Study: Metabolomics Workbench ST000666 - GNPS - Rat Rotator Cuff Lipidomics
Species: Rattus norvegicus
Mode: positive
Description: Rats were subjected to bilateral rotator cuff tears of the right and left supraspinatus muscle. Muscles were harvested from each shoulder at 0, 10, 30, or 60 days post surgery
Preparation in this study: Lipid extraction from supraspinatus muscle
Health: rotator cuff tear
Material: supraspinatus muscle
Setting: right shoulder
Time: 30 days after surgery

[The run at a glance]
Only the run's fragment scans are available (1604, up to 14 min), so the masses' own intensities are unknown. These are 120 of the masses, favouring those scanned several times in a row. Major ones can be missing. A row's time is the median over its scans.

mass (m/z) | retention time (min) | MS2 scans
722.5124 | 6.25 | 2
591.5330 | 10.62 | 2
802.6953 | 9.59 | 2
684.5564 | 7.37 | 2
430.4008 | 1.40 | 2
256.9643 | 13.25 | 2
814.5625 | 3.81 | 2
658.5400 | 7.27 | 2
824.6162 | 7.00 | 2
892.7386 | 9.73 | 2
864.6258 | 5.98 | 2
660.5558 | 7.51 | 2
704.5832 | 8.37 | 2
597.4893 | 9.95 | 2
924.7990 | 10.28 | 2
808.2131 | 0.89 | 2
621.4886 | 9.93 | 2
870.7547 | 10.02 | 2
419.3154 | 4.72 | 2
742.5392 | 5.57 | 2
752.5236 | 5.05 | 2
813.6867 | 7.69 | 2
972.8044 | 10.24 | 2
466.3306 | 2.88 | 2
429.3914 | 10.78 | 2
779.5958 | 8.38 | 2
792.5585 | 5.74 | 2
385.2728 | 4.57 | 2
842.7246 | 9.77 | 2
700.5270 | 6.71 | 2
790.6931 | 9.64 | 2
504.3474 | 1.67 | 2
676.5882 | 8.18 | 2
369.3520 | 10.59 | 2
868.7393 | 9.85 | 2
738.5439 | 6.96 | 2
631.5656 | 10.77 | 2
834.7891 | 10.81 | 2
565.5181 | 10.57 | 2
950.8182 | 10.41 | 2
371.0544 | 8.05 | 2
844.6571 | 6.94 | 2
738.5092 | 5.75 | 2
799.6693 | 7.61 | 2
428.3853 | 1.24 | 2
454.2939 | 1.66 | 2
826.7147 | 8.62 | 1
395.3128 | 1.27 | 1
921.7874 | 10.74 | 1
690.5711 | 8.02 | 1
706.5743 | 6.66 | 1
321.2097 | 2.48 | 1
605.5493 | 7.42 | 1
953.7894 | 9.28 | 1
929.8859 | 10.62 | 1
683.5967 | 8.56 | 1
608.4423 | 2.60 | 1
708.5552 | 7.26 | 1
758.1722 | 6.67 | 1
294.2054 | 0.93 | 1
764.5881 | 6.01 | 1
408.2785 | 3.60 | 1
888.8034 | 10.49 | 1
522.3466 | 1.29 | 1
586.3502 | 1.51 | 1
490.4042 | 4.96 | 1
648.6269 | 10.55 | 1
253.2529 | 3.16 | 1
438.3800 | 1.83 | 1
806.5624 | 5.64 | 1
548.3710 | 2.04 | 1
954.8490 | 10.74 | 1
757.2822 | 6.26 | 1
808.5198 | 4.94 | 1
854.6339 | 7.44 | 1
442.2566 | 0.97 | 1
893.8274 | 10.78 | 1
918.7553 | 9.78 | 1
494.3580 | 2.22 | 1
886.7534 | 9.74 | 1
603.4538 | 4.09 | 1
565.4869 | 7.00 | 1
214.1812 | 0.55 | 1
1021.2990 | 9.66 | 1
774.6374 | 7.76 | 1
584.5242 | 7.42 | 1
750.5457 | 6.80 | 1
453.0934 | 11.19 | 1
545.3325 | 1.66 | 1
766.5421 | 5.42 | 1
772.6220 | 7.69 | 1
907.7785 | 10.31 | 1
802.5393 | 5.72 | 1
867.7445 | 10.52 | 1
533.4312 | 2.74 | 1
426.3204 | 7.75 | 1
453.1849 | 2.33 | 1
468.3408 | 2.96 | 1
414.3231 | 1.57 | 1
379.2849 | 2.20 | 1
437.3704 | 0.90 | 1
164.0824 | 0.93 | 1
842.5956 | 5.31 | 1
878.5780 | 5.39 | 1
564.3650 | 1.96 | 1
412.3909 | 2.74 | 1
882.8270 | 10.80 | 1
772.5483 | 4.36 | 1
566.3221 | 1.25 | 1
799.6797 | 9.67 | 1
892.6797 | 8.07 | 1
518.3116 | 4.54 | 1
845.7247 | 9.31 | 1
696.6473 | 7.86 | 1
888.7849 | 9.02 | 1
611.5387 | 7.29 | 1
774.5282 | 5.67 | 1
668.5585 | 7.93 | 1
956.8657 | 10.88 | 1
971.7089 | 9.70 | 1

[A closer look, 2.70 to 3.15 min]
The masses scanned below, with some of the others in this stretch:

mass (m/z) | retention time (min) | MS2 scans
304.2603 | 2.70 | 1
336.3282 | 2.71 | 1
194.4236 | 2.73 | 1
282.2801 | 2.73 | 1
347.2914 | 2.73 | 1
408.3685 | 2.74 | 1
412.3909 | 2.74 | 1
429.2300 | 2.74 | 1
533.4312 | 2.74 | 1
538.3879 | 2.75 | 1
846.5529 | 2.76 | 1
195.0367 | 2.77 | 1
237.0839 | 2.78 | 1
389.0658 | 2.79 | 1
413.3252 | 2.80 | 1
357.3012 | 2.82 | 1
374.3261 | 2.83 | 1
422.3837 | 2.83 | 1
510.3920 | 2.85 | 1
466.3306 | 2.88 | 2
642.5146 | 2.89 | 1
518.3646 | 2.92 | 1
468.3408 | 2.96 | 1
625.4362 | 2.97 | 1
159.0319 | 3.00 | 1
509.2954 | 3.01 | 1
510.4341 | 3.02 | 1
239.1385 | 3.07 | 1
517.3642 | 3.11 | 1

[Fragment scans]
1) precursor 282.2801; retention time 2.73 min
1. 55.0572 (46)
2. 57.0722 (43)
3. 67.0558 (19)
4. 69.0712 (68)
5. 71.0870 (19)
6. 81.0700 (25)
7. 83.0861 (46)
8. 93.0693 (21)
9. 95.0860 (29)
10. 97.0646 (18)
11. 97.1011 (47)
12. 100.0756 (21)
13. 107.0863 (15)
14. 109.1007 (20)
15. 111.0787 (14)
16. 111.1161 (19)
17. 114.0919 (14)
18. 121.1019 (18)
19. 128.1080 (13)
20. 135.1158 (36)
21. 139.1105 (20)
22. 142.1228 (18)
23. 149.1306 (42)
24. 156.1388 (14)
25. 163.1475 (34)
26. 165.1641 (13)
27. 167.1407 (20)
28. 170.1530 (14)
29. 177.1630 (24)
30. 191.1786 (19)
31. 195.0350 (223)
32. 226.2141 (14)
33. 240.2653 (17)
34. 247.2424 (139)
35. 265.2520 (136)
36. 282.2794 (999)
The ion is C18H36NO+.

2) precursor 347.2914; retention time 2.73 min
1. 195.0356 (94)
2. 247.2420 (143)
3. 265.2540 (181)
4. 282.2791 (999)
Formula candidates: C18H39N2O4+ 0.29.

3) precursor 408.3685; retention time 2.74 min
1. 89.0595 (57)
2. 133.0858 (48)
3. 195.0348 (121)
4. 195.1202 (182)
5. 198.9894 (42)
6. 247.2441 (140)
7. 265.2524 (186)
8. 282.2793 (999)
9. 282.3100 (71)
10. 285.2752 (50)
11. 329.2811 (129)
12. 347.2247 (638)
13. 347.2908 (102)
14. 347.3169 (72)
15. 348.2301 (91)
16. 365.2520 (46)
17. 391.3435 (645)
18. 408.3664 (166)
Best ion formula, uncertain: C22H50NO5+. This scan alone may not settle the call. Much of the strong signal is not assigned to this ion.

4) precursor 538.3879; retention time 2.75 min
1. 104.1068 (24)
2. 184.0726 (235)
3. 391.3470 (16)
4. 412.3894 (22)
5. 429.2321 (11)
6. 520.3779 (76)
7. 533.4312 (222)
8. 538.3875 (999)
lysophosphatidylcholine; LPC 19:0; C27H56NO7P; [M+H]+. Branching and the place of the chain on the backbone are not determined.
Peaks: 538.3875 = C27H57NO7P+ precursor; 520.3779 = C27H55NO6P+; 184.0726 = C5H15NO4P+; 104.1068 = C5H14NO+

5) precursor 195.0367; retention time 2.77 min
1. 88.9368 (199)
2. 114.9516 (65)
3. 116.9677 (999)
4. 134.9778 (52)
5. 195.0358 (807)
Likely inorganic or metal-containing ion.

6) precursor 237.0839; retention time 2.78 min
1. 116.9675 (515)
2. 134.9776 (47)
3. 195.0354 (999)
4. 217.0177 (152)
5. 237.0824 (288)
Likely inorganic or metal-containing ion.

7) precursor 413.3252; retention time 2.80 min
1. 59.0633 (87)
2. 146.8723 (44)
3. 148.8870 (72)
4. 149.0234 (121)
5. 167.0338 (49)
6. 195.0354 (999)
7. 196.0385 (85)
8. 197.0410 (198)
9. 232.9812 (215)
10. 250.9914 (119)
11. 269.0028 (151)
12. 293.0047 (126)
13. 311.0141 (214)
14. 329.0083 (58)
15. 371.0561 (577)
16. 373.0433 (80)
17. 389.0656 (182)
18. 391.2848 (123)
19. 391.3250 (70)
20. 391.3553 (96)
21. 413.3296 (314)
Best ion formula, uncertain: C22H46NaO5+. Another ion of the same compound would help confirm this. Much of the strong signal is not assigned to this ion.

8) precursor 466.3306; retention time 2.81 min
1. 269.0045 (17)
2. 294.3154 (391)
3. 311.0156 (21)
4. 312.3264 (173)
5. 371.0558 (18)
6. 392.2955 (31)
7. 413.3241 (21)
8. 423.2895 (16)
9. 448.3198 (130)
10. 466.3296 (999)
C23H49NO6P+; most likely C23H48NO6P as [M+H]+. No structure assigned.
Peaks: 466.3296 = C23H49NO6P+ precursor; 448.3198 = C23H47NO5P+; 312.3264 = C20H42NO+; 294.3154 = C20H40N+

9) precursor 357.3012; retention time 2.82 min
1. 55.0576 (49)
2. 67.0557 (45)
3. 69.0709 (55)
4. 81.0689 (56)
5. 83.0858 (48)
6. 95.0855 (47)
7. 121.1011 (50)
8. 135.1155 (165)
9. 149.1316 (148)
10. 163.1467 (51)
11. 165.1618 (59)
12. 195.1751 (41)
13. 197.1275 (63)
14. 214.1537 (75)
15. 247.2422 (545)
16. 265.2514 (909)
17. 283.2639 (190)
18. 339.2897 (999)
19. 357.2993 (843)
C21H40O4, seen as [M+H]+: MG 18:1. The chain is known only by its carbons and double bonds.
Peaks: 357.2993 = C21H41O4+ precursor; 339.2897 = C21H39O3+; 283.2639 = C18H35O2+; 265.2514 = C18H33O+; 247.2422 = C18H31+; 195.1751 = C13H23O+; 149.1316 = C11H17+; 121.1011 = C9H13+; 95.0855 = C7H11+; 83.0858 = C6H11+; 81.0689 = C6H9+; 69.0709 = C5H9+

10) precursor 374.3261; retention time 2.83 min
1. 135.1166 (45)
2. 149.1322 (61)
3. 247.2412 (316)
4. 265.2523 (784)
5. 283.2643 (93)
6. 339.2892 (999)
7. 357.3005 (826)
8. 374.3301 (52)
[M+NH4]+ of MG 18:1, C21H40O4.
Peaks: 374.3301 = C21H44NO4+ precursor; 357.3005 = C21H41O4+; 339.2892 = C21H39O3+; 283.2643 = C18H35O2+; 265.2523 = C18H33O+; 247.2412 = C18H31+; 149.1322 = C11H17+; 135.1166 = C10H15+

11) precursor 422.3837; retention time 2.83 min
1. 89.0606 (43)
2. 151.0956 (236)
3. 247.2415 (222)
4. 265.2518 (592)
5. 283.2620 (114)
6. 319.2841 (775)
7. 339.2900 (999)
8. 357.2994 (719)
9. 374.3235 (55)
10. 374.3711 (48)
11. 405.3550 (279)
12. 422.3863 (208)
The ion is C23H52NO5+. This scan alone may not settle the call. Much of the strong signal is not assigned to this ion.

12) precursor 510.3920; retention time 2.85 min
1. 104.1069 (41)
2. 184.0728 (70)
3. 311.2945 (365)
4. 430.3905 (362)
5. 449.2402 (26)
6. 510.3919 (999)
Best ion formula, uncertain: C26H57NO6P+. Likely class: Glycerophospholipids.
Peaks: 510.3919 = C26H57NO6P+ precursor; 311.2945 = C20H39O2+; 184.0728 = C5H15NO4P+; 104.1069 = C5H14NO+

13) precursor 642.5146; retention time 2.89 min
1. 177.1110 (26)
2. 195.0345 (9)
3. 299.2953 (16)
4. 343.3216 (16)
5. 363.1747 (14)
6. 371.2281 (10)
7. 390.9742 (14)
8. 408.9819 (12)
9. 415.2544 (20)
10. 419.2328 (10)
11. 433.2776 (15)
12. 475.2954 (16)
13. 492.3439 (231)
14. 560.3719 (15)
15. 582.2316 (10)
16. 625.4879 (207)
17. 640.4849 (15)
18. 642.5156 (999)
Best ion formula, uncertain: C33H72NO10+. This spectrum alone may not be enough to confirm it.

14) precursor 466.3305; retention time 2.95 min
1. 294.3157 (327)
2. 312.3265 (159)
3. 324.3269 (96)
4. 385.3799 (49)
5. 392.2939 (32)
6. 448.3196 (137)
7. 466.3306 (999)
C23H49NO6P+; most likely C23H48NO6P as [M+H]+. No structure assigned. Likely class: Glycerophospholipids.
Peaks: 466.3306 = C23H49NO6P+ precursor; 448.3196 = C23H47NO5P+; 392.2939 = C20H43NO4P+; 324.3269 = C21H42NO+; 312.3265 = C20H42NO+; 294.3157 = C20H40N+

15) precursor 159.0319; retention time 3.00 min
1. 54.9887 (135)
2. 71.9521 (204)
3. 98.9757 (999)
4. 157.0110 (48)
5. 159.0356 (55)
Likely inorganic or metal-containing ion.

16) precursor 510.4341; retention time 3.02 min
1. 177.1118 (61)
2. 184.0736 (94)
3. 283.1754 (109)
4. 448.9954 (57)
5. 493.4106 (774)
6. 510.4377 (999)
Tentatively CCCCCCCCCCCCCCCOCCOCCOCCOCCOCCOCCO or a related isomer (C27H56O7, [M+NH4]+). Likely class: Organooxygen compounds.
Peaks: 510.4377 = C27H60NO7+ precursor; 493.4106 = C27H57O7+; 283.1754 = C12H27O7+

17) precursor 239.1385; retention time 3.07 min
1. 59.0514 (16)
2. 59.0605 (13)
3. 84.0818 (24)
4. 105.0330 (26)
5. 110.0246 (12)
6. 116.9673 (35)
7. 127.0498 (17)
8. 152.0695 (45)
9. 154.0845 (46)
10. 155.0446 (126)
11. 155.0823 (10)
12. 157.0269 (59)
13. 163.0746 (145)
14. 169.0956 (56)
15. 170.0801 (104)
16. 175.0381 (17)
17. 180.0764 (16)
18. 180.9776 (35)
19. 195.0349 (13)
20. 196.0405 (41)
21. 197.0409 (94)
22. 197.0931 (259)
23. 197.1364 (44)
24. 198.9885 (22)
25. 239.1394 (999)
Fragments with one fitting formula: 155.0446 C6H7N2O3+, 127.0498 C5H7N2O2+. Formula candidates: C12H19N2O3+ 0.10.

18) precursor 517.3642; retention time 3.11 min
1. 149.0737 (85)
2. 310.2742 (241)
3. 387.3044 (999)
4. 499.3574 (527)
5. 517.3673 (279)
C27H53N2O5S+; most likely C27H52N2O5S as [M+H]+. No structure assigned.
Possible structures for C27H52N2O5S [M+H]+ (probability): 0.17 CCCCCCCCCCCCCCCC(=O)SCCNC(=O)CCNC(=O)C(O)C(C)(C)CO (in silico); 0.83 none of these
Peaks: 517.3673 = C27H53N2O5S+ precursor; 499.3574 = C27H51N2O4S+; 387.3044 = C21H43N2O2S+; 310.2742 = C19H36NO2+; 149.0737 = C5H13N2OS+

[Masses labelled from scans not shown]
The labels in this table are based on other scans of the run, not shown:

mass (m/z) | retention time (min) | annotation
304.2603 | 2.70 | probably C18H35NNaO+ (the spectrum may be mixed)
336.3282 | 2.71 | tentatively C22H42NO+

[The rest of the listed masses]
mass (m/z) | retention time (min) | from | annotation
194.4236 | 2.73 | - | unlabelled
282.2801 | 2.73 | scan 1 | probably C18H36NO+
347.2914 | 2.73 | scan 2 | unlabelled
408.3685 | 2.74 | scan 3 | tentatively C22H50NO5+ (the spectrum may be mixed)
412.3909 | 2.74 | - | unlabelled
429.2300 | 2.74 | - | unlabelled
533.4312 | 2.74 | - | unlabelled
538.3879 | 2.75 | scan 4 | LPC 19:0, C27H56NO7P [M+H]+
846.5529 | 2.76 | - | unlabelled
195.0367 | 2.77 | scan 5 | probably an inorganic or metal-containing ion
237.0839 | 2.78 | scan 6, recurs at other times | probably an inorganic or metal-containing ion (perhaps background, or a peak's tail)
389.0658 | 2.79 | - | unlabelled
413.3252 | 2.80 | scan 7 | tentatively C22H46NaO5+ (the spectrum may be mixed)
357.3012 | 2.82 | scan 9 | putatively MG 18:1, C21H40O4 [M+H]+
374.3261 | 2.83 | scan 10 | MG 18:1, C21H40O4 [M+NH4]+
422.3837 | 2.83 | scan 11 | probably C23H52NO5+ (the spectrum may be mixed)
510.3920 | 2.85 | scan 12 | tentatively C26H57NO6P+
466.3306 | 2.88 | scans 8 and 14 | probably C23H48NO6P [M+H]+
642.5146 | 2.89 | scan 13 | tentatively C33H72NO10+
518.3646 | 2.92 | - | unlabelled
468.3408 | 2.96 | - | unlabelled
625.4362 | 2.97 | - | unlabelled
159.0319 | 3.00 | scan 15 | probably an inorganic or metal-containing ion
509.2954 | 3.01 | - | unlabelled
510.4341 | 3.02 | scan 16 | tentatively CCCCCCCCCCCCCCCOCCOCCOCCOCCOCCOCCO or an isomer, C27H56O7 [M+NH4]+, usually a lab contaminant
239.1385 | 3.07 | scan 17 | unlabelled
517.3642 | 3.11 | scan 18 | probably C27H52N2O5S [M+H]+